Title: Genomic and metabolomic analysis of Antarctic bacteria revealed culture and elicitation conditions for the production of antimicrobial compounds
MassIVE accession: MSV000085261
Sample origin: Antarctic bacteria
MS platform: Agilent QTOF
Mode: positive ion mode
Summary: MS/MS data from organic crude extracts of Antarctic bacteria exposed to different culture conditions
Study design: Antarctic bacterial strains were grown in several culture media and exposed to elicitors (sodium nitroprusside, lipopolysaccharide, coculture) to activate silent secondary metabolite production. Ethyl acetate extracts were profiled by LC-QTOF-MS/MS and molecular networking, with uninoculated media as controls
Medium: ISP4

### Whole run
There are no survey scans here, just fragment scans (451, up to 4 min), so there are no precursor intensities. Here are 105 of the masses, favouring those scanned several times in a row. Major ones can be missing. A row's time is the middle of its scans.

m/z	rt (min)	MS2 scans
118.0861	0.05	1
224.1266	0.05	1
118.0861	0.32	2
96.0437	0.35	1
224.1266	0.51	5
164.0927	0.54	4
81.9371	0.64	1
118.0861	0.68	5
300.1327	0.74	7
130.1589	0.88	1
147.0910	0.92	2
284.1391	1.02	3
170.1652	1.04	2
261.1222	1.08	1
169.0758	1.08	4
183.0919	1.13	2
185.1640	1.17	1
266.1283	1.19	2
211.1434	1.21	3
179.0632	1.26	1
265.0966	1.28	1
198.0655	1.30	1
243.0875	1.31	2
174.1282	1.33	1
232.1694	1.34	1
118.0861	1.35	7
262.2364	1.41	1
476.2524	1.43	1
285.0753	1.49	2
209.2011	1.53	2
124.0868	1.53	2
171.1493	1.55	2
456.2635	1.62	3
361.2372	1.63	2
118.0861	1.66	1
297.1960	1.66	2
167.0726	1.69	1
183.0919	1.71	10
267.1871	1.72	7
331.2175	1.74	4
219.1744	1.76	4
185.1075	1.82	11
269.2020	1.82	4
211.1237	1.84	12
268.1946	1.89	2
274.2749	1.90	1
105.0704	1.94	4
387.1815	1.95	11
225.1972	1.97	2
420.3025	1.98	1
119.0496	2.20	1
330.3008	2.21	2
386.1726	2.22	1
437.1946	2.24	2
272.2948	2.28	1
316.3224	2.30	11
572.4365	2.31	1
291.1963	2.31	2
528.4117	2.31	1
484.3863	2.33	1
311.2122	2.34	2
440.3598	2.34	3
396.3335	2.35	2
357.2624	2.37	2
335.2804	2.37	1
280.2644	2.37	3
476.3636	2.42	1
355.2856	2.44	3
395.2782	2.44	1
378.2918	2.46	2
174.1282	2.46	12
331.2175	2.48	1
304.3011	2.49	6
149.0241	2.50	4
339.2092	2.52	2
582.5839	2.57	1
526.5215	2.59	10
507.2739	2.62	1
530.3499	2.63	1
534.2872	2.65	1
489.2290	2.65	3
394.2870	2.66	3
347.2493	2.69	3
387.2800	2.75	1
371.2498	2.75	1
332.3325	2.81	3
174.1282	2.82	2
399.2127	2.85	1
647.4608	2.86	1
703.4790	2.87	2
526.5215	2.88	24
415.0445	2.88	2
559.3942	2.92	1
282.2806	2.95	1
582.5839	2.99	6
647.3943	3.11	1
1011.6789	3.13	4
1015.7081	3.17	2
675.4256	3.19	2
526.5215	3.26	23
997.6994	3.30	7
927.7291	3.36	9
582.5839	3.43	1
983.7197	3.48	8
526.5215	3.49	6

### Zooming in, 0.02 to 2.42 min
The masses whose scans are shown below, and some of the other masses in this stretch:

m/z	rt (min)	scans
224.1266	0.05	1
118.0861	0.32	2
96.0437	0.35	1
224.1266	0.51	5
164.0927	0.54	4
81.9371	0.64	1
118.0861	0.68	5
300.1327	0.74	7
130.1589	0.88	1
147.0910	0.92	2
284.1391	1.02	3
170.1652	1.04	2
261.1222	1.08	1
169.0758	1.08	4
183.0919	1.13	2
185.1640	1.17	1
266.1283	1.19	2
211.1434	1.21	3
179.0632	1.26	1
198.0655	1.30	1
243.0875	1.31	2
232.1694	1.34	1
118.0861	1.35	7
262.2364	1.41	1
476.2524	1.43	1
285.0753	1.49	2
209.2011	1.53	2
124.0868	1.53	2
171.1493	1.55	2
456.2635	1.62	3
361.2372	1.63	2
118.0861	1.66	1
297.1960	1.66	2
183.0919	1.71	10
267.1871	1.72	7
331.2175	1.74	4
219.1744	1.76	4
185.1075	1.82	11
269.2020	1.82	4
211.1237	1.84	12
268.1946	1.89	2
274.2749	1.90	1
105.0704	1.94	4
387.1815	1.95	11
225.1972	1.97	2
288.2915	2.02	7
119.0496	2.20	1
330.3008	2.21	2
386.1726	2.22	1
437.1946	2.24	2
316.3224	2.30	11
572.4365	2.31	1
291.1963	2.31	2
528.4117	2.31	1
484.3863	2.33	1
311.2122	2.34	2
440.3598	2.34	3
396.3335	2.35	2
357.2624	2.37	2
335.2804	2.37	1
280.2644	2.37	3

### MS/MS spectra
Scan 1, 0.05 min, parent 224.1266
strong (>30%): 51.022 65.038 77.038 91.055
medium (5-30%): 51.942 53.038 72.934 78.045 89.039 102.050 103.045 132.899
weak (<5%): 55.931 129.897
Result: The ion is C12H18NO3+. A better scan would help confirm this. Confidence 0.97.

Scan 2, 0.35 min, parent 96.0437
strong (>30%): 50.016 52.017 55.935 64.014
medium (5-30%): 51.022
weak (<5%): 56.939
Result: Neutral losses: CH3NO to 51.022. Ion formula probably C5H6NO+. Confidence 0.60.

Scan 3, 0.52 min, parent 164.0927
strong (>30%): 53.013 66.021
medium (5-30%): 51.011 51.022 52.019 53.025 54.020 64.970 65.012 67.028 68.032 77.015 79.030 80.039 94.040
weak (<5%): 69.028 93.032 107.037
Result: Likely 6-dimethylaminopurine, CN(C)c1ncnc2nc[nH]c12 (C7H9N5, [M+H]+). Confidence 0.87.
Chance of each structure for C7H9N5 [M+H]+:
  6-dimethylaminopurine, CN(C)c1ncnc2nc[nH]c12 (87%)
  something else (13%)

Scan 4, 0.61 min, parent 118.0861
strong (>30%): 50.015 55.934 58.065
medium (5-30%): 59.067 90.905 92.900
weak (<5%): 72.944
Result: Neutral losses: C2H4O2 to 58.065. Ion formula probably C5H12NO2+. Confidence 0.89.

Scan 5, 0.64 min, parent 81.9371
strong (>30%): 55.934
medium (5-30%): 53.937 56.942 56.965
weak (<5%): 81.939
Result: Likely inorganic or metal-containing ion. Confidence 0.80.

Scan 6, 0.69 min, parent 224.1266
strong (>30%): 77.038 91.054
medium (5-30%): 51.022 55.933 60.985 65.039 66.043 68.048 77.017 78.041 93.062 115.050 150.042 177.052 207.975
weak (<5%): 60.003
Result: The ion is C12H18NO3+. A better scan would help confirm this. Confidence 0.98.

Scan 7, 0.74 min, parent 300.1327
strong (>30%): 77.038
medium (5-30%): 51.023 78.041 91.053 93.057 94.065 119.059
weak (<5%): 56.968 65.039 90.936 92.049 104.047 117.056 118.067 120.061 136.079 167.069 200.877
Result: C16H18N3O3+; most likely C16H17N3O3 as [M+H]+. No structure assigned. Confidence 0.78.

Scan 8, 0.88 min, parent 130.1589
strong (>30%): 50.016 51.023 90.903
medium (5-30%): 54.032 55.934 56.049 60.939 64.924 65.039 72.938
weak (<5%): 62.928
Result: The ion is C8H20N+. A better scan would help confirm this.

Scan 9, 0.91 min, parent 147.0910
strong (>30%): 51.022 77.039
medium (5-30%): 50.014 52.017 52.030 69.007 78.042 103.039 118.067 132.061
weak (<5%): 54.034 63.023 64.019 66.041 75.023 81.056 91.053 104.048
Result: Likely Dimethylbenzimidazole, Cc1cc2nc[nH]c2cc1C (C9H10N2, [M+H]+). Confidence 0.71.
Chance of each structure for C9H10N2 [M+H]+:
  Dimethylbenzimidazole, Cc1cc2nc[nH]c2cc1C (71%)
  something else (29%)

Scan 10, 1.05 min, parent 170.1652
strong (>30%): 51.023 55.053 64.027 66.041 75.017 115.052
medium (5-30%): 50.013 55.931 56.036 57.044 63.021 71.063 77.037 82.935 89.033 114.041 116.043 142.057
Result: By mass alone: 57.044 C2H5N2+, 55.053 C4H7+. Formula: undetermined. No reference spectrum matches.

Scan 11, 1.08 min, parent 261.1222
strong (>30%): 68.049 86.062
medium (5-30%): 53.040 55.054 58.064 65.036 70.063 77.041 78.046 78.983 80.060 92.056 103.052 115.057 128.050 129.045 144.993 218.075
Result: Ion formula probably C14H17N2O3+. A better scan would help confirm this.

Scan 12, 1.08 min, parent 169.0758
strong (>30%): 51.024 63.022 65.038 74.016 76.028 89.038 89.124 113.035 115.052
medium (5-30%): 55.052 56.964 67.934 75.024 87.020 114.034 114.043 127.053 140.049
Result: [M+H]+ of C11H8N2; best candidate, uncertain: Norharman, c1ccc2c(c1)[nH]c1cnccc12. Confidence 0.51.
Chance of each structure for C11H8N2 [M+H]+:
  Norharman, c1ccc2c(c1)[nH]c1cnccc12 (51%)
  C1=Cc2c[nH]c3cccc(c23)C=N1 (4%)
  something else (45%)

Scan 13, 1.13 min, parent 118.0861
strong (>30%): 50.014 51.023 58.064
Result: Neutral losses: C2H4O2 to 58.064. The ion is C5H12NO2+. Confidence 0.96.

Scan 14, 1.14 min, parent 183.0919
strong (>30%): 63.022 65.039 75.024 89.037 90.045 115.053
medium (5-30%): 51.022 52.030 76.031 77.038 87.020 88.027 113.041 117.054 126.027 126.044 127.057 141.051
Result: [M+H]+ of C12H10N2; best candidate, uncertain: Harman, Cc1nccc2c1[nH]c1ccccc12. Confidence 0.51.
Chance of each structure for C12H10N2 [M+H]+:
  Harman, Cc1nccc2c1[nH]c1ccccc12 (51%)
  Marinoquinoline A, Cc1nc2ccccc2c2cc[nH]c12 (3%)
  something else (46%)

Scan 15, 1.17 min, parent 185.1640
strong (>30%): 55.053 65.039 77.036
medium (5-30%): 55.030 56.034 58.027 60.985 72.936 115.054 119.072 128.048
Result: Ion formula probably C10H21N2O+. Confidence 0.66.

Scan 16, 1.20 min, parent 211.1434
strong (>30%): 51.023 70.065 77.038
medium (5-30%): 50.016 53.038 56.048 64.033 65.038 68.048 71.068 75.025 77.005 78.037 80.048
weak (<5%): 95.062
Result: Tentatively Cyclo(proline-leucine), CC(C)CC1NC(=O)C2CCCN2C1=O or a related isomer (C11H18N2O2, [M+H]+). Confidence 0.50.

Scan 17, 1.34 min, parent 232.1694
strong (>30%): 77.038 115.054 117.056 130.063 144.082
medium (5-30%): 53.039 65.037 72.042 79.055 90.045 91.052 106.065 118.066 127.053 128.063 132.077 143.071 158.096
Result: By mass alone: 158.096 C11H12N+, 115.054 C9H7+, 106.065 C7H8N+, 79.055 C6H7+, 53.039 C4H5+. Formula: undetermined. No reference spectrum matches.

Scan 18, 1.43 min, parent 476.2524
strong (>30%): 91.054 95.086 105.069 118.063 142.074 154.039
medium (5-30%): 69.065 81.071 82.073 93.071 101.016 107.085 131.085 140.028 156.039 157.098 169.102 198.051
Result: By mass alone: 95.086 C7H11+, 93.071 C7H9+, 91.054 C7H7+. Formula: undetermined. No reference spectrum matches.

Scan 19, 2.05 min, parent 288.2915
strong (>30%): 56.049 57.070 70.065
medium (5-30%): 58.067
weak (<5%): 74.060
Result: Ion formula probably C17H38NO2+. A better scan would help confirm this. Confidence 0.78.

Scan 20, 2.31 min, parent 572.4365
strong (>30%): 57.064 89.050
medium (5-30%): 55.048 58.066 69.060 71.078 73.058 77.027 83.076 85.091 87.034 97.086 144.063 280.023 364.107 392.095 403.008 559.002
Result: Ion formula probably C28H62NO10+. A better scan would help confirm this. Some main peaks are unassigned, so the spectrum may be mixed.

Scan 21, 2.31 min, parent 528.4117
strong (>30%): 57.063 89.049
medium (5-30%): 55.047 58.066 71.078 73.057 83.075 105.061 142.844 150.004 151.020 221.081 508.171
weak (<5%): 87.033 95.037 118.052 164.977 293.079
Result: Ion formula probably C26H58NO9+. A better scan would help confirm this. Some main peaks are unassigned, so the spectrum may be mixed.

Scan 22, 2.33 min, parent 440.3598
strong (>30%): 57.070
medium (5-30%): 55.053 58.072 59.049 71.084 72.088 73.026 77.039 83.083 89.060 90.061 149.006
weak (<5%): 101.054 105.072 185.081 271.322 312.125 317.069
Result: C22H50NO7+; most likely C22H46O7 as [M+NH4]+. No structure assigned. Confidence 0.81.
Chance of each structure for C22H46O7 [M+NH4]+:
  CCCCCCCCCCOCCOCCOCCOCCOCCOCCO (50%)
  something else (50%)

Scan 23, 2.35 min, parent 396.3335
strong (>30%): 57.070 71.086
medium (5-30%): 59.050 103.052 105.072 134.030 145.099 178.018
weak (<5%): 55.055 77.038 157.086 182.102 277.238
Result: Ion formula probably C20H46NO6+. Confidence 0.68.
Chance of each structure for C20H42O6 [M+NH4]+:
  2-[2-[2-[2-(2-decoxyethoxy)ethoxy]ethoxy]ethoxy]ethanol, CCCCCCCCCCOCCOCCOCCOCCOCCO (16%)
  CCCCC(CC)CCCOCCOCCOCCOCCOCCO (6%)
  CCCCCCC(C)CCOCCOCCOCCOCCOCCO (4%)
  something else (74%)

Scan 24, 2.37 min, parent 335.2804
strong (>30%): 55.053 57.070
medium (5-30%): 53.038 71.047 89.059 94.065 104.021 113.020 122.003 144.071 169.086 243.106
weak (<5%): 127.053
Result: Ion formula probably C18H39O5+. Confidence 0.60.

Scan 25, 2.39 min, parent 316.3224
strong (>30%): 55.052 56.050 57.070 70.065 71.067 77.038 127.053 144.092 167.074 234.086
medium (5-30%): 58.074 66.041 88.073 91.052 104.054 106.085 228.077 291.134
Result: Ion formula probably C19H42NO2+. A better scan would help confirm this.

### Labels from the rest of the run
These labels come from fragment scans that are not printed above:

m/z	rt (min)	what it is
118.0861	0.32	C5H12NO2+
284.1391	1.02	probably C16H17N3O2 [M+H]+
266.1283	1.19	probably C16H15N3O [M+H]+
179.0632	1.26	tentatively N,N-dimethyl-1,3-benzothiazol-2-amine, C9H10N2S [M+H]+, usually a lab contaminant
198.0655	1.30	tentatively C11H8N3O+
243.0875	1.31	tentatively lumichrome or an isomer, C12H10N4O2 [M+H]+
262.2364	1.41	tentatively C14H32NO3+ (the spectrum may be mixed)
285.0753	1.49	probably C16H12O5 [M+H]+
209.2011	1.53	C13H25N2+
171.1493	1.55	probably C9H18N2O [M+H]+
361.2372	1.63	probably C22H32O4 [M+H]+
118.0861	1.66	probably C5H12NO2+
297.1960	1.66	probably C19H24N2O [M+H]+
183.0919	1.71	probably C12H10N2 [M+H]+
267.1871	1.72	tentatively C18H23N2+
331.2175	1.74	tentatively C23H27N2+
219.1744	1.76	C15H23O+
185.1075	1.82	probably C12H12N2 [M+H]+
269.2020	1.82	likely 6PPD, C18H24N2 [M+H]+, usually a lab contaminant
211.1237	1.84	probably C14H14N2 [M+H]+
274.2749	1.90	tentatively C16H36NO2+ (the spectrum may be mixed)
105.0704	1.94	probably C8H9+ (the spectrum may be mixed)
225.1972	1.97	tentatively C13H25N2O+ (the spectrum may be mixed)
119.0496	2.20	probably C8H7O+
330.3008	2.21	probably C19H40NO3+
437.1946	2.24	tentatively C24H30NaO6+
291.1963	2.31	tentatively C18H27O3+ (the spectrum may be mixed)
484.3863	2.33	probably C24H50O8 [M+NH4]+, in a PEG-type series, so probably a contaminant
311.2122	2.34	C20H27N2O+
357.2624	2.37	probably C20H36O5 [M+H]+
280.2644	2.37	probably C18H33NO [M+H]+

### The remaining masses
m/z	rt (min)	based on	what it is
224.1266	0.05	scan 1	probably C12H18NO3+
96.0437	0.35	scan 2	tentatively C5H6NO+
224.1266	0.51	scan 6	probably C12H18NO3+
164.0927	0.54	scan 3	likely 6-dimethylaminopurine, C7H9N5 [M+H]+
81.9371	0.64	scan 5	probably an inorganic or metal-containing ion
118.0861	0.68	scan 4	tentatively C5H12NO2+
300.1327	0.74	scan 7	probably C16H17N3O3 [M+H]+
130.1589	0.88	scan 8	probably C8H20N+
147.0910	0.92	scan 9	likely Dimethylbenzimidazole, C9H10N2 [M+H]+
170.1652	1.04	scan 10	unassigned
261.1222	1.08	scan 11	tentatively C14H17N2O3+
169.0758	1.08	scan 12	tentatively Norharman, C11H8N2 [M+H]+
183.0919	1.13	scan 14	tentatively Harman, C12H10N2 [M+H]+
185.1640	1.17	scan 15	tentatively C10H21N2O+
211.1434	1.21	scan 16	tentatively Cyclo(proline-leucine) or an isomer, C11H18N2O2 [M+H]+
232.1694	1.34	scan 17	unassigned
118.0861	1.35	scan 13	C5H12NO2+
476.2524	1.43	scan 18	unassigned
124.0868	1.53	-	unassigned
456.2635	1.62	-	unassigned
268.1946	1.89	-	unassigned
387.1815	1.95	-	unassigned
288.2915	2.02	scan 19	tentatively C17H38NO2+
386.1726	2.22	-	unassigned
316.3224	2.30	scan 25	tentatively C19H42NO2+
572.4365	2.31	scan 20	tentatively C28H62NO10+ (the spectrum may be mixed), in a PEG-type series, so probably a contaminant
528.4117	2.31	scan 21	tentatively C26H58NO9+ (the spectrum may be mixed), in a PEG-type series, so probably a contaminant
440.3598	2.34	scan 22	probably C22H46O7 [M+NH4]+, in a PEG-type series, so probably a contaminant
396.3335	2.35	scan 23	tentatively C20H46NO6+, in a PEG-type series, so probably a contaminant
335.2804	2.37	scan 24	tentatively C18H39O5+